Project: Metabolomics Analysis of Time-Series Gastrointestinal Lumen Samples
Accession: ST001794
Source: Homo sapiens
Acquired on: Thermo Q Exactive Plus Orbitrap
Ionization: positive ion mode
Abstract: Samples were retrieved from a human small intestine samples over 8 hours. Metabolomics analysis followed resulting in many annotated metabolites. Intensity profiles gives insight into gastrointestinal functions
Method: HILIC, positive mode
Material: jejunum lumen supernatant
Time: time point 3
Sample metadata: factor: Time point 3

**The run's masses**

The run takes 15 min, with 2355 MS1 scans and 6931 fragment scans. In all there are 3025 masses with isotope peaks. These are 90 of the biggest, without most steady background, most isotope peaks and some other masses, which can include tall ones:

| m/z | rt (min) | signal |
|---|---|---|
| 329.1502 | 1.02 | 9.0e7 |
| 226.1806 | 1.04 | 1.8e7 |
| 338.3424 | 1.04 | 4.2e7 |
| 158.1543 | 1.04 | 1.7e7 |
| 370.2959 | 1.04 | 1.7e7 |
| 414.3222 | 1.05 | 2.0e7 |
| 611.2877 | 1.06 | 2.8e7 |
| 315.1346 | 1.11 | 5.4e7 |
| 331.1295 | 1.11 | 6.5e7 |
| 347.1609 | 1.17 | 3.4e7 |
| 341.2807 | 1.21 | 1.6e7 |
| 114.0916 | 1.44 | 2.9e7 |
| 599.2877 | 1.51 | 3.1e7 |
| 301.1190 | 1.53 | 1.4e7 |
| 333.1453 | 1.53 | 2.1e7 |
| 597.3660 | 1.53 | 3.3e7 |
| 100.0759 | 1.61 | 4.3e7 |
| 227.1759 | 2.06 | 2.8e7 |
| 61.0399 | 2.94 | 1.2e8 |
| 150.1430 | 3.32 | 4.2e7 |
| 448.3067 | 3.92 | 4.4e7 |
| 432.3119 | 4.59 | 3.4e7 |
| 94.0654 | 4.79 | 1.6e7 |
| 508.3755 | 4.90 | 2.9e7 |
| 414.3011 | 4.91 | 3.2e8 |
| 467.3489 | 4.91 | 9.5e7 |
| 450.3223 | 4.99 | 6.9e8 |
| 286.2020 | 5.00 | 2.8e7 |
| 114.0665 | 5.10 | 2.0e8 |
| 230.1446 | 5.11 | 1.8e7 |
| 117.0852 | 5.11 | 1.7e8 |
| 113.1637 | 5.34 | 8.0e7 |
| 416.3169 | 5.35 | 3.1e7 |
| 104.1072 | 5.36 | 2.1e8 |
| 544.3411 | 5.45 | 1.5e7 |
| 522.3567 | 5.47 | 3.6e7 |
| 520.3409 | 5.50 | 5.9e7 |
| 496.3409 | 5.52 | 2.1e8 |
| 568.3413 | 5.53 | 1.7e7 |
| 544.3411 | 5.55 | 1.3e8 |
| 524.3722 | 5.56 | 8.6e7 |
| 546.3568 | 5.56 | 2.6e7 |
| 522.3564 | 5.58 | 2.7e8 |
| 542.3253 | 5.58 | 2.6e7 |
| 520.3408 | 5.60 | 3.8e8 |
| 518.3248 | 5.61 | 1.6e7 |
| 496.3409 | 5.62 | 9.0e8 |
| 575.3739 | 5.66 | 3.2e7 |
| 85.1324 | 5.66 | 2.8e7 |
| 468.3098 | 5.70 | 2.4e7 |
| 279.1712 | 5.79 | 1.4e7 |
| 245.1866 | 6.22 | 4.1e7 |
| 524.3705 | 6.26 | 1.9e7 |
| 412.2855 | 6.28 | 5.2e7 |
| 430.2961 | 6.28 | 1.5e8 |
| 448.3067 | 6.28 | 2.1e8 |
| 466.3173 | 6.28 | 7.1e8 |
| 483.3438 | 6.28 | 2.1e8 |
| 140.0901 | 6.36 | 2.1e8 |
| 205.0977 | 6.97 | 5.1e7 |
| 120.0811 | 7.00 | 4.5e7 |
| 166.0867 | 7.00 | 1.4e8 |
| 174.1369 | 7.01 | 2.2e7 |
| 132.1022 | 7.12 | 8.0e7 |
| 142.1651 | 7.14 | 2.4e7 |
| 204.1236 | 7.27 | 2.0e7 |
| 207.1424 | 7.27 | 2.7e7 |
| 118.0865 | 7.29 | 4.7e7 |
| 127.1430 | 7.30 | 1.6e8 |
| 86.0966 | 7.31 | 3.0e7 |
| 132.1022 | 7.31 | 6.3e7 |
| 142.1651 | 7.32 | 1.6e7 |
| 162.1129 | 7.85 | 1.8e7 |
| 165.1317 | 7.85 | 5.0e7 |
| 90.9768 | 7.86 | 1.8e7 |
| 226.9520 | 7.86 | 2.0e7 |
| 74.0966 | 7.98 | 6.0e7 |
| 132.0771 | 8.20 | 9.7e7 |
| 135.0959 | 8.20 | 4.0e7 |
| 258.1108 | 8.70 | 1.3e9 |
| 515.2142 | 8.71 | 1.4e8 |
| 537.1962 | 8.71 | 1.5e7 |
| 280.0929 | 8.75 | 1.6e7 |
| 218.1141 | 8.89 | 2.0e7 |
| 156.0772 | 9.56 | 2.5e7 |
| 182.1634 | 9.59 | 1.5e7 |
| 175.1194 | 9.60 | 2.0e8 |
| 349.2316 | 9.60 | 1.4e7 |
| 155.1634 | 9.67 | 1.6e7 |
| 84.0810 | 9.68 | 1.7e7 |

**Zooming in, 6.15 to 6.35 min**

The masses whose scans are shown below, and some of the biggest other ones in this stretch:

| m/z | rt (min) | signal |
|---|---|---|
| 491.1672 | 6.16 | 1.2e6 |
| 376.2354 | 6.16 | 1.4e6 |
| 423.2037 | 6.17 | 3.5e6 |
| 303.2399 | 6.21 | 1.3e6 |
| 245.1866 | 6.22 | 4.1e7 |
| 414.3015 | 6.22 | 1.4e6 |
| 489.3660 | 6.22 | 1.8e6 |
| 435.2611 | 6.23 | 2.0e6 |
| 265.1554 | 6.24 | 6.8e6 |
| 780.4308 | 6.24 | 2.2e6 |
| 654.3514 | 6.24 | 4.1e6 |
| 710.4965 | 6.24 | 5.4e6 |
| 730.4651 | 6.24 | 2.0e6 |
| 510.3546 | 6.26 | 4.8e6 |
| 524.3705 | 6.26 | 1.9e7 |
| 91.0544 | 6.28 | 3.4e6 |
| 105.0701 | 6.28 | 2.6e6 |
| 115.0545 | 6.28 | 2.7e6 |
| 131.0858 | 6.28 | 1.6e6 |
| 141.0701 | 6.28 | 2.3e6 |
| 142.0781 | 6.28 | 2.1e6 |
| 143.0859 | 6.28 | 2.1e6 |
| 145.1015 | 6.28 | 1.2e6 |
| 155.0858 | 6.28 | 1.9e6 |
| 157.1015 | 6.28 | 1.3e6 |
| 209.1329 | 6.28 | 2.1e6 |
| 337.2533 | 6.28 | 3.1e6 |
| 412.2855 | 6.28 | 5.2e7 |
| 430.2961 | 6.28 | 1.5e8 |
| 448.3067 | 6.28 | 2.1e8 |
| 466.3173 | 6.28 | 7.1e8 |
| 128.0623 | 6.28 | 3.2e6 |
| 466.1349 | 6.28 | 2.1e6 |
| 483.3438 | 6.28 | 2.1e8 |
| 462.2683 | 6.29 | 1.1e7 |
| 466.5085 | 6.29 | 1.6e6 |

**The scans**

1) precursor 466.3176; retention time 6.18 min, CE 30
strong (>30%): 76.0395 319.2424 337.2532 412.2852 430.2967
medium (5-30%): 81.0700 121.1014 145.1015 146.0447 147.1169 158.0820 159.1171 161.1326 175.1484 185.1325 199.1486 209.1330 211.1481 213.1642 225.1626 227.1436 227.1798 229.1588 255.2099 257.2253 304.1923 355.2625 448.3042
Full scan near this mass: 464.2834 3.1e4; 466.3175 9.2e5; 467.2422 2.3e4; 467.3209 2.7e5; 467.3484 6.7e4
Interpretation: [M+H]+ of glycocholic acid (C26H43NO6); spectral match. CC(CCC(=O)NCC(=O)O)C1CCC2C3C(O)CC4CC(O)CCC4(C)C3CC(O)C12C. Belongs to Lipids and lipid-like molecules > Steroids and steroid derivatives.
Annotated peaks:
  76.0395 C2H6NO2+
  81.0700 C6H9+
  121.1014 C9H13+
  145.1015 C11H13+
  147.1169 C11H15+
  158.0820 C7H12NO3+ (piece *C(C)CCC(=O)NCC(=O)O)
  159.1171 C12H15+
  161.1326 C12H17+
  175.1484 C13H19+
  185.1325 C14H17+
  199.1486 C15H19+
  209.1330 C16H17+
  211.1481 C16H19+
  213.1642 C16H21+
  227.1436 C16H19O+
  227.1798 C17H23+
  229.1588 C16H21O+
  319.2424 C24H31+
  337.2532 C24H33O+
  412.2852 C26H38NO3+
  430.2967 C26H40NO4+

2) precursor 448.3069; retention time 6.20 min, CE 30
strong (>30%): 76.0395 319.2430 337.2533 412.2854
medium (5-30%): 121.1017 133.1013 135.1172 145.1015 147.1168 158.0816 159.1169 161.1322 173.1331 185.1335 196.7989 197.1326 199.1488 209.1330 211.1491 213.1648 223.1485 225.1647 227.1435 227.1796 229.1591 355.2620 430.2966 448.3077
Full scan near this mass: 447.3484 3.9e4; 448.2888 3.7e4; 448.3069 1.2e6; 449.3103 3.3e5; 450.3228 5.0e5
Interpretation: Comes out with scan 1, and the two masses fit one molecule, C26H43NO6, as [M+H]+ there and [M+H-H2O]+ here. The ion is then C26H42NO5+.
Annotated peaks:
  76.0395 C2H6NO2+
  121.1017 C9H13+
  133.1013 C10H13+
  135.1172 C10H15+
  145.1015 C11H13+
  147.1168 C11H15+
  158.0816 C7H12NO3+
  159.1169 C12H15+
  161.1322 C12H17+
  173.1331 C13H17+
  185.1335 C14H17+
  197.1326 C15H17+
  199.1488 C15H19+
  209.1330 C16H17+
  211.1491 C16H19+
  213.1648 C16H21+
  223.1485 C17H19+
  225.1647 C17H21+
  227.1435 C16H19O+
  227.1796 C17H23+
  229.1591 C16H21O+
  319.2430 C24H31+
  337.2533 C24H33O+
  412.2854 C26H38NO3+
  430.2966 C26H40NO4+
  448.3077 C26H42NO5+ (precursor)

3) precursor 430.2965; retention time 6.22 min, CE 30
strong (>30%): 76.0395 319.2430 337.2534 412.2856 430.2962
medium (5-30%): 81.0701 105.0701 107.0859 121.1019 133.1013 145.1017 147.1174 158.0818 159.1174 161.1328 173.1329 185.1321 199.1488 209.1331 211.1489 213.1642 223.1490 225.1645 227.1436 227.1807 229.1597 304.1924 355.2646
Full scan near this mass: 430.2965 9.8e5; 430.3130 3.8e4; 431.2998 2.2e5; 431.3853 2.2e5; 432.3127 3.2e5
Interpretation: Elutes with scan 1, and the two masses fit one molecule, C26H43NO6, as [M+H]+ there and [M+H-2H2O]+ here. The ion is then C26H40NO4+.
Annotated peaks:
  76.0395 C2H6NO2+
  81.0701 C6H9+
  105.0701 C8H9+
  107.0859 C8H11+
  121.1019 C9H13+
  133.1013 C10H13+
  145.1017 C11H13+
  147.1174 C11H15+
  158.0818 C7H12NO3+
  159.1174 C12H15+
  161.1328 C12H17+
  173.1329 C13H17+
  185.1321 C14H17+
  199.1488 C15H19+
  209.1331 C16H17+
  211.1489 C16H19+
  213.1642 C16H21+
  223.1490 C17H19+
  225.1645 C17H21+
  227.1436 C16H19O+
  227.1807 C17H23+
  229.1597 C16H21O+
  304.1924 C18H26NO3+
  319.2430 C24H31+
  337.2534 C24H33O+
  355.2646 C24H35O2+
  412.2856 C26H38NO3+
  430.2962 C26H40NO4+ (precursor)

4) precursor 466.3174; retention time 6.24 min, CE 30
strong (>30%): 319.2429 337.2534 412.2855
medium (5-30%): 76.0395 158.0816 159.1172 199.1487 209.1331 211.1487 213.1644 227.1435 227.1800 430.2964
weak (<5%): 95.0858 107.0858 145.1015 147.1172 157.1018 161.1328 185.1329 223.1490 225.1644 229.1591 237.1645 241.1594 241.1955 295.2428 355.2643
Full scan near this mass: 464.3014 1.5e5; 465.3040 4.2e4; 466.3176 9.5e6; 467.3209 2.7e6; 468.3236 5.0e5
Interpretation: Level 2: glycocholic acid | C26H43NO6 | [M+H]+ | CC(CCC(=O)NCC(=O)O)C1CCC2C3C(O)CC4CC(O)CCC4(C)C3CC(O)C12C No standard was run, so an isomer is possible. Compound class: Lipids and lipid-like molecules / Steroids and steroid derivatives.
Annotated peaks:
  76.0395 C2H6NO2+
  95.0858 C7H11+
  107.0858 C8H11+
  145.1015 C11H13+
  147.1172 C11H15+
  157.1018 C12H13+
  158.0816 C7H12NO3+ (piece *C(C)CCC(=O)NCC(=O)O)
  159.1172 C12H15+
  161.1328 C12H17+
  185.1329 C14H17+
  199.1487 C15H19+
  209.1331 C16H17+
  211.1487 C16H19+
  213.1644 C16H21+
  223.1490 C17H19+
  225.1644 C17H21+
  227.1435 C16H19O+
  227.1800 C17H23+
  229.1591 C16H21O+
  237.1645 C18H21+
  241.1955 C18H25+
  319.2429 C24H31+
  337.2534 C24H33O+
  355.2643 C24H35O2+
  412.2855 C26H38NO3+
  430.2964 C26H40NO4+

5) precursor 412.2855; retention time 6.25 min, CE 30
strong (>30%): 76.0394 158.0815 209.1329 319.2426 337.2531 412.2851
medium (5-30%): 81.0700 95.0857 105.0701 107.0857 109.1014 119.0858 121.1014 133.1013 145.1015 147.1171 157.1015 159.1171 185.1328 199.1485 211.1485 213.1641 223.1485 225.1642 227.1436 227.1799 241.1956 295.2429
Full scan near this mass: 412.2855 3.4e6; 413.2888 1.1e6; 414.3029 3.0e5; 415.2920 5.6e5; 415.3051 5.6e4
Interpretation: Elutes with scan 1, which has this ion among its fragments, so it may be a piece formed before the scan. Going by this scan only: Ion formula C26H38NO3+; adduct and structure open. (p = 0.99). Likely class: Steroids and steroid derivatives. Possibly formed in the source.
Annotated peaks:
  76.0394 C2H6NO2+
  81.0700 C6H9+
  95.0857 C7H11+
  105.0701 C8H9+
  107.0857 C8H11+
  109.1014 C8H13+
  119.0858 C9H11+
  121.1014 C9H13+
  133.1013 C10H13+
  145.1015 C11H13+
  147.1171 C11H15+
  157.1015 C12H13+
  158.0815 C7H12NO3+
  159.1171 C12H15+
  185.1328 C14H17+
  199.1485 C15H19+
  209.1329 C16H17+
  211.1485 C16H19+
  213.1641 C16H21+
  223.1485 C17H19+
  225.1642 C17H21+
  227.1436 C16H19O+
  227.1799 C17H23+
  241.1956 C18H25+
  295.2429 C22H31+
  319.2426 C24H31+
  337.2531 C24H33O+
  412.2851 C26H38NO3+ (precursor)

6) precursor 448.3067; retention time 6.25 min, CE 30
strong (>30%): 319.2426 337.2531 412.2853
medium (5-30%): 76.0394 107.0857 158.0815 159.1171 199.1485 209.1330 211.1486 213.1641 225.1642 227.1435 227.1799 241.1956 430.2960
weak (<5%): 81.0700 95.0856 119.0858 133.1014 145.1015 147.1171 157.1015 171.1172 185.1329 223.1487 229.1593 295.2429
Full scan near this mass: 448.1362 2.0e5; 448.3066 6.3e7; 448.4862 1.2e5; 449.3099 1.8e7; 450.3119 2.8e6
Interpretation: Appears at about the same time as scan 1, and together they fit one molecule, C26H43NO6, as [M+H]+ there and [M+H-H2O]+ here. The ion is then C26H42NO5+.
Annotated peaks:
  76.0394 C2H6NO2+
  95.0856 C7H11+
  107.0857 C8H11+
  145.1015 C11H13+
  147.1171 C11H15+
  157.1015 C12H13+
  158.0815 C7H12NO3+
  159.1171 C12H15+
  185.1329 C14H17+
  199.1485 C15H19+
  209.1330 C16H17+
  211.1486 C16H19+
  213.1641 C16H21+
  225.1642 C17H21+
  227.1435 C16H19O+
  227.1799 C17H23+
  241.1956 C18H25+
  295.2429 C22H31+
  319.2426 C24H31+
  337.2531 C24H33O+
  412.2853 C26H38NO3+
  430.2960 C26H40NO4+

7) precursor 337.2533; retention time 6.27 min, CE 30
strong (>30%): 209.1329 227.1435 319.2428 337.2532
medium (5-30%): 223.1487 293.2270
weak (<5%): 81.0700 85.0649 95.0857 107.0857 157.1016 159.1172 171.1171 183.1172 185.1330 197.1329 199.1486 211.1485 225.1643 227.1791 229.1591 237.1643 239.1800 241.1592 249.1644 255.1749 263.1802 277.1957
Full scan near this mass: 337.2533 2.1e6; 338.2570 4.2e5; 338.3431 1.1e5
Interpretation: Elutes with scan 1, which has this ion among its fragments, so it may be a piece broken off in the ion source. Without that clue: Best ion formula, uncertain: C24H33O+. Possibly formed in the source. (p = 0.84).
Annotated peaks:
  81.0700 C6H9+
  85.0649 C5H9O+
  95.0857 C7H11+
  157.1016 C12H13+
  159.1172 C12H15+
  171.1171 C13H15+
  183.1172 C14H15+
  197.1329 C15H17+
  199.1486 C15H19+
  209.1329 C16H17+
  211.1485 C16H19+
  223.1487 C17H19+
  225.1643 C17H21+
  227.1435 C16H19O+
  237.1643 C18H21+
  255.1749 C18H23O+
  263.1802 C20H23+
  293.2270 C22H29+
  319.2428 C24H31+
  337.2532 C24H33O+ (precursor)

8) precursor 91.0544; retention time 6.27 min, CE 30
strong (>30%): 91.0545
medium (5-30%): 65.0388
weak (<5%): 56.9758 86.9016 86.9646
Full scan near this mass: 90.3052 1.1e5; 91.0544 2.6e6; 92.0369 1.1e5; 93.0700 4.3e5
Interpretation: Best ion formula, uncertain: C7H7+. (p = 0.85).
Annotated peaks:
  65.0388 C5H5+
  91.0545 C7H7+ (precursor)

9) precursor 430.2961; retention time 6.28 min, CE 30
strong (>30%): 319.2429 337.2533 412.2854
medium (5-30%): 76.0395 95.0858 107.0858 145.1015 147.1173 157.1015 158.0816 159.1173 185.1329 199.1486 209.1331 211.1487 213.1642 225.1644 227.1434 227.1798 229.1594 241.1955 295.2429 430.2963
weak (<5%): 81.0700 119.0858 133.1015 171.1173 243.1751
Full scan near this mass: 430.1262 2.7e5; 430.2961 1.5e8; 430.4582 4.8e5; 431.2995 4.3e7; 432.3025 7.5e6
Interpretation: Comes out with scan 1, and the two masses fit one molecule, C26H43NO6, as [M+H]+ there and [M+H-2H2O]+ here. So this ion is probably C26H40NO4+.
Annotated peaks:
  76.0395 C2H6NO2+
  81.0700 C6H9+
  95.0858 C7H11+
  107.0858 C8H11+
  119.0858 C9H11+
  133.1015 C10H13+
  145.1015 C11H13+
  147.1173 C11H15+
  157.1015 C12H13+
  158.0816 C7H12NO3+
  159.1173 C12H15+
  171.1173 C13H15+
  185.1329 C14H17+
  199.1486 C15H19+
  209.1331 C16H17+
  211.1487 C16H19+
  213.1642 C16H21+
  225.1644 C17H21+
  227.1434 C16H19O+
  227.1798 C17H23+
  229.1594 C16H21O+
  241.1955 C18H25+
  243.1751 C17H23O+
  295.2429 C22H31+
  319.2429 C24H31+
  337.2533 C24H33O+
  412.2854 C26H38NO3+
  430.2963 C26H40NO4+ (precursor)

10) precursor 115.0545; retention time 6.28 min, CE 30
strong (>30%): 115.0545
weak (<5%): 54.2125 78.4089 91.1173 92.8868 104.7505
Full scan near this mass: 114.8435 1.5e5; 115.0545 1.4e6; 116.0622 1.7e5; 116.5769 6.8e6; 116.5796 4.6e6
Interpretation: Best ion formula, uncertain: C9H7+. Possibly formed in the source.

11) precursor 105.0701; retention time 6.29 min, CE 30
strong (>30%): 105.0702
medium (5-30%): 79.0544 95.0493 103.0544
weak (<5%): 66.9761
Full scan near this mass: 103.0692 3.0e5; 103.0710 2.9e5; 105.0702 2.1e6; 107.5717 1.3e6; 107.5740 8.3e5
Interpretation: Ion formula C8H9+; adduct and structure open.

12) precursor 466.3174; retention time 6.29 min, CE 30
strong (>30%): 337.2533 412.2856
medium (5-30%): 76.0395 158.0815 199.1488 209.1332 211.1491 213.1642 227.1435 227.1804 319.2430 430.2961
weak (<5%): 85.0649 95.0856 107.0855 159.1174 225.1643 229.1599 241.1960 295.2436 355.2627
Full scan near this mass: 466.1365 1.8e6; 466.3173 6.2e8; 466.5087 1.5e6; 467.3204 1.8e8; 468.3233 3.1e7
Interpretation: C26H43NO6, seen as [M+H]+. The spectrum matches glycocholic acid, C12CC(O)CCC1(C)C1CC(O)C3(C)C(C(C)CCC(=O)NCC(=O)O)CCC3C1C(O)C2 (MSI level 2). (Steroids and steroid derivatives).
Annotated peaks:
  76.0395 C2H6NO2+
  85.0649 C5H9O+
  95.0856 C7H11+
  107.0855 C8H11+
  158.0815 C7H12NO3+ (piece *C(C)CCC(=O)NCC(=O)O)
  159.1174 C12H15+
  199.1488 C15H19+
  209.1332 C16H17+
  211.1491 C16H19+
  213.1642 C16H21+
  225.1643 C17H21+
  227.1435 C16H19O+
  227.1804 C17H23+
  229.1599 C16H21O+
  241.1960 C18H25+
  319.2430 C24H31+
  337.2533 C24H33O+
  412.2856 C26H38NO3+
  430.2961 C26H40NO4+

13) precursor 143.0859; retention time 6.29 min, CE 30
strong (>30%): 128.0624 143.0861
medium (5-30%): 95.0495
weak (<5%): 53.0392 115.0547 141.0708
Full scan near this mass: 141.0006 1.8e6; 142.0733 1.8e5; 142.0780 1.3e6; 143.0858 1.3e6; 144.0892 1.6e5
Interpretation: Ion formula C11H11+; adduct and structure open. (p = 1.00).
Annotated peaks:
  53.0392 C4H5+
  115.0547 C9H7+
  128.0624 C10H8+•
  143.0861 C11H11+ (precursor)

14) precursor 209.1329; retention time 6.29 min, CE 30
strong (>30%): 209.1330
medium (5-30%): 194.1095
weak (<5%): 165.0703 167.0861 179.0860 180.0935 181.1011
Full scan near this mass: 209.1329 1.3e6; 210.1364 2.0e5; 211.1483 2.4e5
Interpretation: Elutes with scan 1, which has this ion among its fragments, so it may be a piece formed before the scan. Going by this scan only: Ion formula C16H17+; adduct and structure open. Possibly formed in the source. (p = 0.99).
Annotated peaks:
  165.0703 C13H9+
  167.0861 C13H11+
  179.0860 C14H11+
  180.0935 C14H12+•
  181.1011 C14H13+
  194.1095 C15H14+•
  209.1330 C16H17+ (precursor)

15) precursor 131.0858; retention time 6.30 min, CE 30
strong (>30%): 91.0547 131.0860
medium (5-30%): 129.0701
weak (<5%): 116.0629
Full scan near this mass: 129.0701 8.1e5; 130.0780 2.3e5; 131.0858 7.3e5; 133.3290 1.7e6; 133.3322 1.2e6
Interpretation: Ion formula C10H11+; adduct and structure open. (p = 1.00).
Annotated peaks:
  91.0547 C7H7+
  116.0629 C9H8+•
  131.0860 C10H11+ (precursor)

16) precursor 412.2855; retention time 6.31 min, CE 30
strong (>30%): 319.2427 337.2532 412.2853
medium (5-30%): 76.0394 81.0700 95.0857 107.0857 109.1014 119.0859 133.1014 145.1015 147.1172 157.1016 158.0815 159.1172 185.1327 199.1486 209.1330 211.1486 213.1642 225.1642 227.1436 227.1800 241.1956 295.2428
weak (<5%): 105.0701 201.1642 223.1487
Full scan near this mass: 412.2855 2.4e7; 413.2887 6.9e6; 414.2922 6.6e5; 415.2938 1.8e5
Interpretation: Appears at about the same time as scan 1, which has this ion among its fragments, so it may be a piece formed before the scan. Without that clue: Ion formula C26H38NO3+; adduct and structure open. (p = 0.99). Likely class: Steroids and steroid derivatives. Possibly formed in the source.
Annotated peaks:
  76.0394 C2H6NO2+
  81.0700 C6H9+
  95.0857 C7H11+
  105.0701 C8H9+
  107.0857 C8H11+
  109.1014 C8H13+
  119.0859 C9H11+
  133.1014 C10H13+
  145.1015 C11H13+
  147.1172 C11H15+
  157.1016 C12H13+
  158.0815 C7H12NO3+
  159.1172 C12H15+
  185.1327 C14H17+
  199.1486 C15H19+
  201.1642 C15H21+
  209.1330 C16H17+
  211.1486 C16H19+
  213.1642 C16H21+
  223.1487 C17H19+
  225.1642 C17H21+
  227.1436 C16H19O+
  227.1800 C17H23+
  241.1956 C18H25+
  295.2428 C22H31+
  319.2427 C24H31+
  337.2532 C24H33O+
  412.2853 C26H38NO3+ (precursor)

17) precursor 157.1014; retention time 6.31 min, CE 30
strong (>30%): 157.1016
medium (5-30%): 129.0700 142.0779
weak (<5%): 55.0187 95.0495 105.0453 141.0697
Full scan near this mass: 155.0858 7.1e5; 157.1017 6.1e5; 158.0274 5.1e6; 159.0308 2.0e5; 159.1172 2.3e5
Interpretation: Ion formula C12H13+; adduct and structure open. (p = 0.97).
Annotated peaks:
  129.0700 C10H9+
  141.0697 C11H9+
  142.0779 C11H10+•
  157.1016 C12H13+ (precursor)

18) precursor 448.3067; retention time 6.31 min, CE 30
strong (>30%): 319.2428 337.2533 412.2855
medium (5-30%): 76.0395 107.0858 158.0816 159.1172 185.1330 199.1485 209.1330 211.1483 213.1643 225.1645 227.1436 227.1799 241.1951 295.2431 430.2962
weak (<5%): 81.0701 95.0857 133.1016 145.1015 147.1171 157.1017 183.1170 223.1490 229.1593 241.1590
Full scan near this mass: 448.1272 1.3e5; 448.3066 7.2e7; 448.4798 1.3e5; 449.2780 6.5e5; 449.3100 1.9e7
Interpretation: Elutes with scan 1, and together they fit one molecule, C26H43NO6, as [M+H]+ there and [M+H-H2O]+ here. Neutral formula C26H43NO6 ([M+H-H2O]+); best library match glycocholic acid, SMILES CC(CCC(=O)NCC(=O)O)C1CCC2C3C(O)CC4CC(O)CCC4(C)C3CC(O)C12C. No standard was run, so an isomer is possible. Belongs to Lipids and lipid-like molecules > Steroids and steroid derivatives.
Annotated peaks:
  76.0395 C2H6NO2+
  81.0701 C6H9+
  95.0857 C7H11+
  107.0858 C8H11+
  133.1016 C10H13+
  145.1015 C11H13+
  147.1171 C11H15+
  157.1017 C12H13+
  158.0816 C7H12NO3+ (piece *C(C)CCC(=O)NCC(=O)O)
  159.1172 C12H15+
  183.1170 C14H15+
  185.1330 C14H17+
  199.1485 C15H19+
  209.1330 C16H17+
  211.1483 C16H19+
  213.1643 C16H21+
  223.1490 C17H19+
  225.1645 C17H21+
  227.1436 C16H19O+
  227.1799 C17H23+
  229.1593 C16H21O+
  241.1590 C17H21O+
  241.1951 C18H25+
  295.2431 C22H31+
  319.2428 C24H31+
  337.2533 C24H33O+
  412.2855 C26H38NO3+
  430.2962 C26H40NO4+

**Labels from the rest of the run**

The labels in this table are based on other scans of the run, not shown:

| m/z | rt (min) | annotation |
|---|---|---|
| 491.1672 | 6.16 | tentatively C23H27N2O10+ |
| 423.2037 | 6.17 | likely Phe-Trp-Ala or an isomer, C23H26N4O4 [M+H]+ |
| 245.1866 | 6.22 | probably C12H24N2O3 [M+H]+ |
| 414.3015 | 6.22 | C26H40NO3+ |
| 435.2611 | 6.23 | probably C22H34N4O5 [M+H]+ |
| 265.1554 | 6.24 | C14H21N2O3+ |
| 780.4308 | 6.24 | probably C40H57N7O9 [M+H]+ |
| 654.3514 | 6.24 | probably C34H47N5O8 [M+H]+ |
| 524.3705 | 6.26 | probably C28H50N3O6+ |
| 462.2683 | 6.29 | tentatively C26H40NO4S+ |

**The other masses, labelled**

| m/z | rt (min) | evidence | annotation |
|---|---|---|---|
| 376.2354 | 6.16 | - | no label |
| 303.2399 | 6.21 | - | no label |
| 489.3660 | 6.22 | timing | probably [2M+H]+ of the molecule that gives 245.1866 (C12H24N2O3) |
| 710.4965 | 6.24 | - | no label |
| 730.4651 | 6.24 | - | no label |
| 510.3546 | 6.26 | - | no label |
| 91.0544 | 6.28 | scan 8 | tentatively C7H7+ |
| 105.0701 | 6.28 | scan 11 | probably C8H9+ |
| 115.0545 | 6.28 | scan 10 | tentatively C9H7+ |
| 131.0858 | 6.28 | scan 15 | C10H11+ |
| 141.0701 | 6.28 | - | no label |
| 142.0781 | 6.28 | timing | probably an in-source fragment of the molecule that gives 157.1015 (C12H13+) |
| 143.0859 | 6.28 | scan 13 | C11H11+ |
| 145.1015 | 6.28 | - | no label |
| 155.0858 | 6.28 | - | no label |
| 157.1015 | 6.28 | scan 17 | C12H13+ |
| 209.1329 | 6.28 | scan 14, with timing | C16H17+, probably an in-source fragment of the molecule that gives 466.3173 (putatively glycocholic acid) |
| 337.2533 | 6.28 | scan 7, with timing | C24H33O+, probably an in-source fragment of the molecule that gives 466.3173 (putatively glycocholic acid) |
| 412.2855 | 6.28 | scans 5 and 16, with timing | C26H38NO3+, probably an in-source fragment of the molecule that gives 466.3173 (putatively glycocholic acid) |
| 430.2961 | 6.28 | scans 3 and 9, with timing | probably [M+H-2H2O]+ of the molecule that gives 466.3173 (putatively glycocholic acid) |
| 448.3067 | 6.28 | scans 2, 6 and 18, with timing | probably [M+H-H2O]+ of the molecule that gives 466.3173 (putatively glycocholic acid) |
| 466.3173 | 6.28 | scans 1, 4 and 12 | putatively glycocholic acid, C26H43NO6 [M+H]+ |
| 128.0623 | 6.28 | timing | probably an in-source fragment of the molecule that gives 143.0859 (C11H11+) |
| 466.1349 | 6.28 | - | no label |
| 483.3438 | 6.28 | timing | probably [M+NH4]+ of the molecule that gives 466.3173 (putatively glycocholic acid) |
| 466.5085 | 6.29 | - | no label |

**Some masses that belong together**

- At 6.22 min, 2 masses probably come from one molecule, C12H24N2O3: 245.1866 [M+H]+ and 489.3660 [2M+H]+.
- At 6.28 min, 7 masses probably come from one molecule, putatively glycocholic acid (C26H43NO6): 466.3173 [M+H]+, 483.3438 [M+NH4]+, 448.3067 [M+H-H2O]+, 430.2961 [M+H-2H2O]+, 209.1329 fragment, 337.2533 fragment and 412.2855 fragment.